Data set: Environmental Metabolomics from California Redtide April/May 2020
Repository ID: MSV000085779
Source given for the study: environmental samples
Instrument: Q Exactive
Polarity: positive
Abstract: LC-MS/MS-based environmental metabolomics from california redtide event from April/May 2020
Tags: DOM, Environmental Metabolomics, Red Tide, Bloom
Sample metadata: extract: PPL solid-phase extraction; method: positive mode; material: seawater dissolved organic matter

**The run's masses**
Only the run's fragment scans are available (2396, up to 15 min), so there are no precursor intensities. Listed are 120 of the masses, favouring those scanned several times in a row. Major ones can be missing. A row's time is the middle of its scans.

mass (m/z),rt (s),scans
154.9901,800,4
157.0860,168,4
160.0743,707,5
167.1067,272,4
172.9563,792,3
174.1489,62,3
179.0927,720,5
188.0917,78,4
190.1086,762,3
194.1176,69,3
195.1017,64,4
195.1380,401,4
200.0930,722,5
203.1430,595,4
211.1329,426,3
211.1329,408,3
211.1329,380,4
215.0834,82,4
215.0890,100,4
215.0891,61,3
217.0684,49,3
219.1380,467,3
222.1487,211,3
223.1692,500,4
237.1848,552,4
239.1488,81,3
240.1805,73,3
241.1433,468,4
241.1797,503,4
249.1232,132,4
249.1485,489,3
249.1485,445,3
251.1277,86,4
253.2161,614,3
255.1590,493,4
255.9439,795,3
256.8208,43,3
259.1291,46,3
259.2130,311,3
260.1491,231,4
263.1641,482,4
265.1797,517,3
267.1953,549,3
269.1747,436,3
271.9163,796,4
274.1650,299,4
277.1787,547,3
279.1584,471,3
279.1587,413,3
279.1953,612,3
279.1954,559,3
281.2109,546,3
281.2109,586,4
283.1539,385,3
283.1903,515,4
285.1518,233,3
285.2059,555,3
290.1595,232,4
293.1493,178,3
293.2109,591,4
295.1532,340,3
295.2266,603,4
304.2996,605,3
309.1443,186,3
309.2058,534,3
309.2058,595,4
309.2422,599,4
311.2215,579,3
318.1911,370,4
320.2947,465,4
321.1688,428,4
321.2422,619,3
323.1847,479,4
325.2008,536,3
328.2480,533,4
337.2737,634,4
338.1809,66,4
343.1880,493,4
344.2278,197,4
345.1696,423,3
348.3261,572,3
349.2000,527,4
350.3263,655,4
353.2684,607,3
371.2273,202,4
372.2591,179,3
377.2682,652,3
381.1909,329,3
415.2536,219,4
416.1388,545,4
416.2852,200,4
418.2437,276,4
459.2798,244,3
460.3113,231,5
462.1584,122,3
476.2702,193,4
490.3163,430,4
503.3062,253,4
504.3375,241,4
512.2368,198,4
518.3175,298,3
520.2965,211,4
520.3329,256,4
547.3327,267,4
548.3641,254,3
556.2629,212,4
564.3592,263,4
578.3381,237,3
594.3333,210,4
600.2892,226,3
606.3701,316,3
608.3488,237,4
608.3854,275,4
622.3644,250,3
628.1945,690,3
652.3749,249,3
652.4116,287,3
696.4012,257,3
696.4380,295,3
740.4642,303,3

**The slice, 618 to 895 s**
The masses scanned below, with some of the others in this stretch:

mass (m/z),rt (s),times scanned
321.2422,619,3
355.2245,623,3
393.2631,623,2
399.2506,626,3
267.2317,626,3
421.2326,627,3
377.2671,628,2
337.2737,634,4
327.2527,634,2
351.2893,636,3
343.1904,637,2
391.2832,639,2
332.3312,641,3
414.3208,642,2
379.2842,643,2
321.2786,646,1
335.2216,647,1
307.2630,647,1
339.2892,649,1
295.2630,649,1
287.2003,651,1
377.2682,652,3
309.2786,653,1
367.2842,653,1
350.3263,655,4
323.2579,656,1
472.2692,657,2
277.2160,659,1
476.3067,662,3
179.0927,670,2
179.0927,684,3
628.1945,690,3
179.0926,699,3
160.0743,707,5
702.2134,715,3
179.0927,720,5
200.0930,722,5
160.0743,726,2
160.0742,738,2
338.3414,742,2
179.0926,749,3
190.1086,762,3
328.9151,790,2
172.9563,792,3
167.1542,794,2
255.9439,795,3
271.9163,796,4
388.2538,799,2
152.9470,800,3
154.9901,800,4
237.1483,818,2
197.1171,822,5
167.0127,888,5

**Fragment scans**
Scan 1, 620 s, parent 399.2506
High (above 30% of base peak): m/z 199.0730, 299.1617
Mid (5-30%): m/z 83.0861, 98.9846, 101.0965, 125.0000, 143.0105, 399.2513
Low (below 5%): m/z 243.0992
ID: Tri(butoxyethyl)phosphate, CCCCOCCOP(=O)(OCCOCCCC)OCCOCCCC; C18H39O7P, [M+H]+. No standard was run. Estimated probability 0.91.
Peak assignments: 83.0861 C6H11+; 98.9846 H4O4P+; 101.0965 C6H13O+ from *CCOCCCC; 125.0000 C2H6O4P+; 143.0105 C2H8O5P+; 199.0730 C6H16O5P+; 399.2513 precursor
Chance of each structure for C18H39O7P [M+H]+: 0.91 Tri(butoxyethyl)phosphate, CCCCOCCOP(=O)(OCCOCCCC)OCCOCCCC; 0.09 something else

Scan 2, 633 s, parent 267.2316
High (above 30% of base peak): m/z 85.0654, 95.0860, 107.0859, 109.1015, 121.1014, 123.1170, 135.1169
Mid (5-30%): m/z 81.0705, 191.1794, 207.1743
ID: C17H31O2+; most likely C17H30O2 as [M+H]+. No structure assigned. Estimated probability 0.80.
Peak assignments: 81.0705 C6H9+ (C11H22O2 lost); 85.0654 C5H9O+ (C12H22O lost); 95.0860 C7H11+ (C10H20O2 lost); 107.0859 C8H11+ (C9H20O2 lost); 109.1015 C8H13+ (C9H18O2 lost); 123.1170 C9H15+ (C8H16O2 lost); 135.1169 C10H15+ (C7H16O2 lost); 191.1794 C14H23+ (C3H8O2 lost); 207.1743 C14H23O+ (C3H8O lost)

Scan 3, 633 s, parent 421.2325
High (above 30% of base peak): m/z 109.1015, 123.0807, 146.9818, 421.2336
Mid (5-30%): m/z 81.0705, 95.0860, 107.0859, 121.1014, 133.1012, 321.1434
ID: This mass peaks at the same time as that of scan 1, and together they fit one molecule, C18H39O7P, as [M+H]+ there and [M+Na]+ here. That would make the ion C18H39NaO7P+.
Peak assignments: 81.0705 C6H9+; 95.0860 C7H11+; 107.0859 C8H11+; 109.1015 C8H13+; 146.9818 C2H5NaO4P+; 421.2336 precursor
Chance of each structure for C18H39O7P [M+Na]+: 0.12 Tri(butoxyethyl)phosphate, CCCCOCCOP(=O)(OCCOCCCC)OCCOCCCC; 0.03 tris[2-(2-methylpropoxy)ethyl] phosphate, CC(C)COCCOP(=O)(OCCOCC(C)C)OCCOCC(C)C; 0.85 something else

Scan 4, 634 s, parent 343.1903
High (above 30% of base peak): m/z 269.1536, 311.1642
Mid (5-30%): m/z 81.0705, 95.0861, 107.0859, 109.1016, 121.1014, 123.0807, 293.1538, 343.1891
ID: The ion is C21H27O4+.

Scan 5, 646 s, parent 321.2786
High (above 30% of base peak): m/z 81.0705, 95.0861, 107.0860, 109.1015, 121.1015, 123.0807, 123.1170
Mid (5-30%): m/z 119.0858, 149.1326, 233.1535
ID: The ion is C21H37O2+. Estimated probability 0.99.
Peak assignments: 81.0705 C6H9+; 95.0861 C7H11+; 107.0860 C8H11+; 109.1015 C8H13+; 119.0858 C9H11+; 123.1170 C9H15+ (C12H22O2 lost); 149.1326 C11H17+ (C10H20O2 lost)

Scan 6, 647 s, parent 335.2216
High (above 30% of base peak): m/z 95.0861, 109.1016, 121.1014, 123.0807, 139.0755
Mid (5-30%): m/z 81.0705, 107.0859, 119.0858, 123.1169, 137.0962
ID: The ion is C20H31O4+. Estimated probability 0.98.
Peak assignments: 81.0705 C6H9+; 95.0861 C7H11+; 107.0859 C8H11+; 109.1016 C8H13+; 119.0858 C9H11+; 123.1169 C9H15+; 139.0755 C8H11O2+ (C12H20O2 lost)

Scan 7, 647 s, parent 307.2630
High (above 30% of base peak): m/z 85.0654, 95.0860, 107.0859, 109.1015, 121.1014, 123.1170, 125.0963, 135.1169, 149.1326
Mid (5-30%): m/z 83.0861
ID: C20H35O2+; most likely C20H34O2 as [M+H]+. No structure assigned. Estimated probability 0.83.
Peak assignments: 83.0861 C6H11+; 85.0654 C5H9O+; 95.0860 C7H11+; 107.0859 C8H11+; 109.1015 C8H13+ (C12H22O2 lost); 123.1170 C9H15+ (C11H20O2 lost); 125.0963 C8H13O+ (C12H22O lost); 135.1169 C10H15+ (C10H20O2 lost); 149.1326 C11H17+ (C9H18O2 lost)

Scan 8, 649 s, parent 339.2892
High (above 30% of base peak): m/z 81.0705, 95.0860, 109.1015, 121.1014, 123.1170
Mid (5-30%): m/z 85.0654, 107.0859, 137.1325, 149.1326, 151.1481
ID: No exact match. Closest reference: FA 20:2 ([M+H]+ 309.2788), shifted by +30.0106 (+CH2O). That gives C21H38O3 ([M+H]+). The formula is firmer than the structure.
Peak assignments: 81.0705 C6H9+; 85.0654 C5H9O+; 95.0860 C7H11+; 107.0859 C8H11+; 109.1015 C8H13+; 123.1170 C9H15+; 137.1325 C10H17+; 149.1326 C11H17+ (C10H22O3 lost); 151.1481 C11H19+ (C10H20O3 lost)

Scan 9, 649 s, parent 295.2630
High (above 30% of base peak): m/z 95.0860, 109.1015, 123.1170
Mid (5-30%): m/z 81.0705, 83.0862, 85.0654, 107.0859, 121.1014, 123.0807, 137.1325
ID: C19H35O2+; most likely C19H34O2 as [M+H]+. No structure assigned. Estimated probability 0.75.
Peak assignments: 81.0705 C6H9+; 83.0862 C6H11+; 85.0654 C5H9O+; 95.0860 C7H11+; 107.0859 C8H11+ (C11H24O2 lost); 109.1015 C8H13+ (C11H22O2 lost); 123.1170 C9H15+ (C10H20O2 lost); 137.1325 C10H17+ (C9H18O2 lost)

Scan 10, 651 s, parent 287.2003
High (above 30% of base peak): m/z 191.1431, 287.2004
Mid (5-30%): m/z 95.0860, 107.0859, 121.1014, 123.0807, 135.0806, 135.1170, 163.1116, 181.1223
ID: The ion is C19H27O2+. Estimated probability 1.00.
Peak assignments: 95.0860 C7H11+ (C12H16O2 lost); 107.0859 C8H11+ (C11H16O2 lost); 135.1170 C10H15+ (C9H12O2 lost); 163.1116 C11H15O+ (C8H12O lost); 181.1223 C11H17O2+ (C8H10 lost); 191.1431 C13H19O+ (C6H8O lost); 287.2004 precursor

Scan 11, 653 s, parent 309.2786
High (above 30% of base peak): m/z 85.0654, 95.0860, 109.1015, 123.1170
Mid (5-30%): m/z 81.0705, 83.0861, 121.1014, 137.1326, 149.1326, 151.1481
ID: C20H37O2+; most likely C20H36O2 as [M+H]+. No structure assigned. Estimated probability 0.96.
Peak assignments: 81.0705 C6H9+; 83.0861 C6H11+; 85.0654 C5H9O+; 95.0860 C7H11+; 109.1015 C8H13+; 123.1170 C9H15+ (C11H22O2 lost); 137.1326 C10H17+ (C10H20O2 lost); 149.1326 C11H17+ (C9H20O2 lost); 151.1481 C11H19+ (C9H18O2 lost)

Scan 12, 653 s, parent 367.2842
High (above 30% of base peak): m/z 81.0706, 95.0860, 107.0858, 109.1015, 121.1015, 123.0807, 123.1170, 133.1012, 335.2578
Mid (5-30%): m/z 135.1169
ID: The ion is C22H39O4+. Estimated probability 0.98.
Peak assignments: 81.0706 C6H9+; 95.0860 C7H11+; 107.0858 C8H11+; 109.1015 C8H13+; 123.1170 C9H15+; 135.1169 C10H15+

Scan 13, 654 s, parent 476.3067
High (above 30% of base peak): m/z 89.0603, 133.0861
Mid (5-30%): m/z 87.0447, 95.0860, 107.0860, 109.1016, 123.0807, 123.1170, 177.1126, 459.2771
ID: [M+NH4]+ of C20H42O11, probably decaethylene glycol, OCCOCCOCCOCCOCCOCCOCCOCCOCCOCCO. Estimated probability 0.83.
Peak assignments: 87.0447 C4H7O2+; 89.0603 C4H9O2+ from *CCOCCO; 95.0860 C7H11+; 107.0860 C8H11+; 109.1016 C8H13+; 123.1170 C9H15+; 177.1126 C8H17O4+ from *CCOCCOCCOCCO
Chance of each structure for C20H42O11 [M+NH4]+: 0.83 decaethylene glycol, OCCOCCOCCOCCOCCOCCOCCOCCOCCOCCO; 0.17 something else

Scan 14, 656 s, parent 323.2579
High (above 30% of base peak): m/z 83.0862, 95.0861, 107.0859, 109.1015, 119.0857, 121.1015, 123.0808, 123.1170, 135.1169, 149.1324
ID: The ion is C20H35O3+. Estimated probability 1.00.
Peak assignments: 83.0862 C6H11+; 95.0861 C7H11+; 107.0859 C8H11+; 109.1015 C8H13+; 119.0857 C9H11+; 123.1170 C9H15+; 135.1169 C10H15+ (C10H20O3 lost); 149.1324 C11H17+ (C9H18O3 lost)

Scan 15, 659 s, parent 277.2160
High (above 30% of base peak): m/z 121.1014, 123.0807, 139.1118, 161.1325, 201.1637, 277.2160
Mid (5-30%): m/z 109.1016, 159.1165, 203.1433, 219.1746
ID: The ion is C18H29O2+. Estimated probability 1.00.
Peak assignments: 109.1016 C8H13+ (C10H16O2 lost); 139.1118 C9H15O+ (C9H14O lost); 159.1165 C12H15+ (C6H14O2 lost); 161.1325 C12H17+ (C6H12O2 lost); 201.1637 C15H21+ (C3H8O2 lost); 203.1433 C14H19O+ (C4H10O lost); 219.1746 C15H23O+ (C3H6O lost); 277.2160 precursor

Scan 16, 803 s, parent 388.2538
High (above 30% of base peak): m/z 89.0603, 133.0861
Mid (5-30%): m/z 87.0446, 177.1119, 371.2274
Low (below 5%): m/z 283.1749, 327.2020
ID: Octaethylene glycol, OCCOCCOCCOCCOCCOCCOCCOCCO or a close isomer (C16H34O9, [M+NH4]+). Estimated probability 0.93. Class: Organooxygen compounds.
Peak assignments: 87.0446 C4H7O2+; 89.0603 C4H9O2+; 177.1119 C8H17O4+
Chance of each structure for C16H34O9 [M+NH4]+: 0.45 Octaethylene glycol, OCCOCCOCCOCCOCCOCCOCCOCCO; 0.55 something else

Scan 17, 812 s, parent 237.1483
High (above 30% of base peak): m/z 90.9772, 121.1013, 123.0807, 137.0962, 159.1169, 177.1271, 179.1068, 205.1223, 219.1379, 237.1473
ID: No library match. Formula: undetermined. Losses from the precursor: H2O to 219.1379, CH4O to 205.1223, C2H4O2 to 177.1271.

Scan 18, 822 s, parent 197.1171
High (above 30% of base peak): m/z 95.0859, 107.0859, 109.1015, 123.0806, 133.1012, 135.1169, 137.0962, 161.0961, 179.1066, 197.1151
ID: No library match. Formula: undetermined. Losses from the precursor: H2O to 179.1066, 2 H2O to 161.0961. Small ions: 135.1169 C10H15+, 109.1015 C8H13+, 107.0859 C8H11+, 95.0859 C7H11+.

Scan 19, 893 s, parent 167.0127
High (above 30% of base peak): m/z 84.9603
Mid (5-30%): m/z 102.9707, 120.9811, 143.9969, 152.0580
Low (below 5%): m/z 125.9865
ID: Likely inorganic or metal-containing ion. Estimated probability 0.80.

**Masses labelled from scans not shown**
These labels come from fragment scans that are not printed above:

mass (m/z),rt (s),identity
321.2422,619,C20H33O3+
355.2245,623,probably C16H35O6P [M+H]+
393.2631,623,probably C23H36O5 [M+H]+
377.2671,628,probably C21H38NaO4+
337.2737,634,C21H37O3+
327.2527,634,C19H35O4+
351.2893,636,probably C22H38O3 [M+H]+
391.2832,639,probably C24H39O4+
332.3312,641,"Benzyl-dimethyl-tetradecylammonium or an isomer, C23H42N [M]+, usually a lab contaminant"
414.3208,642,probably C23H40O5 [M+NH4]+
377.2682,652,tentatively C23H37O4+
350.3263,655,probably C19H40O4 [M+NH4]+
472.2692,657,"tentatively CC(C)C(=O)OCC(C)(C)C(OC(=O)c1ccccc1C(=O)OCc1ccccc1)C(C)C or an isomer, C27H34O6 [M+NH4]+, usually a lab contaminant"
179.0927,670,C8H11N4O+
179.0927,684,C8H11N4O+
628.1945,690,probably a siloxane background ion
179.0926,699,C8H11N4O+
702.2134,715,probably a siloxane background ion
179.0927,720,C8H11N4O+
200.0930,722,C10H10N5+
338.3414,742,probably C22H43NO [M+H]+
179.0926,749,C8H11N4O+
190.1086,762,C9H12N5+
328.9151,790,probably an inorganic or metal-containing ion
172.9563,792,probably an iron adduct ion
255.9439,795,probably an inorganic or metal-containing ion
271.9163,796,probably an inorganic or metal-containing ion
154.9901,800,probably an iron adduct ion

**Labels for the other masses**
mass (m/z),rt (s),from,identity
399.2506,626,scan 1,"Tri(butoxyethyl)phosphate, C18H39O7P [M+H]+, usually a lab contaminant"
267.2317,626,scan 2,probably C17H30O2 [M+H]+
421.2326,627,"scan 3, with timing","probably [M+Na]+ of the molecule that gives 399.2506 (Tri(butoxyethyl)phosphate), usually a lab contaminant"
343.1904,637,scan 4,probably C21H27O4+
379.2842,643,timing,probably [M+H-H2O]+ of the molecule that gives 414.3208 (C23H40O5)
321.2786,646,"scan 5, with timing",probably [M+H-H2O]+ of the molecule that gives 339.2892 (C21H38O3)
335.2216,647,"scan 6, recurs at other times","C20H31O4+ (perhaps background, or a peak's tail)"
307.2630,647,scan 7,probably C20H34O2 [M+H]+
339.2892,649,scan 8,probably C21H38O3 [M+H]+
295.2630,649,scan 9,probably C19H34O2 [M+H]+
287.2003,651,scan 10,C19H27O2+
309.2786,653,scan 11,probably C20H36O2 [M+H]+
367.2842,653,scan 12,C22H39O4+
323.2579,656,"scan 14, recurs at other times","C20H35O3+ (perhaps background, or a peak's tail)"
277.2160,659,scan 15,C18H29O2+
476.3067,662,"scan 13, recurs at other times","likely decaethylene glycol, C20H42O11 [M+NH4]+, usually a lab contaminant (perhaps background, or a peak's tail)"
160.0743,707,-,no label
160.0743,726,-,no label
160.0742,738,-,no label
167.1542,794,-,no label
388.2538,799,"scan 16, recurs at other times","Octaethylene glycol or an isomer, C16H34O9 [M+NH4]+, usually a lab contaminant (perhaps background, or a peak's tail)"
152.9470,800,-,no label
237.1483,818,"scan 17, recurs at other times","no label (perhaps background, or a peak's tail)"
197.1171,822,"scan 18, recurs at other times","no label (perhaps background, or a peak's tail)"
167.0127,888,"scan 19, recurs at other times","probably an inorganic or metal-containing ion (perhaps background, or a peak's tail)"

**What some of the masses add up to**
- At 626 s, 2 masses probably come from one molecule, Tri(butoxyethyl)phosphate (C18H39O7P), usually a lab contaminant: 399.2506 [M+H]+ and 421.2326 [M+Na]+.
- At 642 s, 2 masses probably come from one molecule, C23H40O5: 414.3208 [M+NH4]+ and 379.2842 [M+H-H2O]+.
- At 649 s, 2 masses probably come from one molecule, C21H38O3: 339.2892 [M+H]+ and 321.2786 [M+H-H2O]+.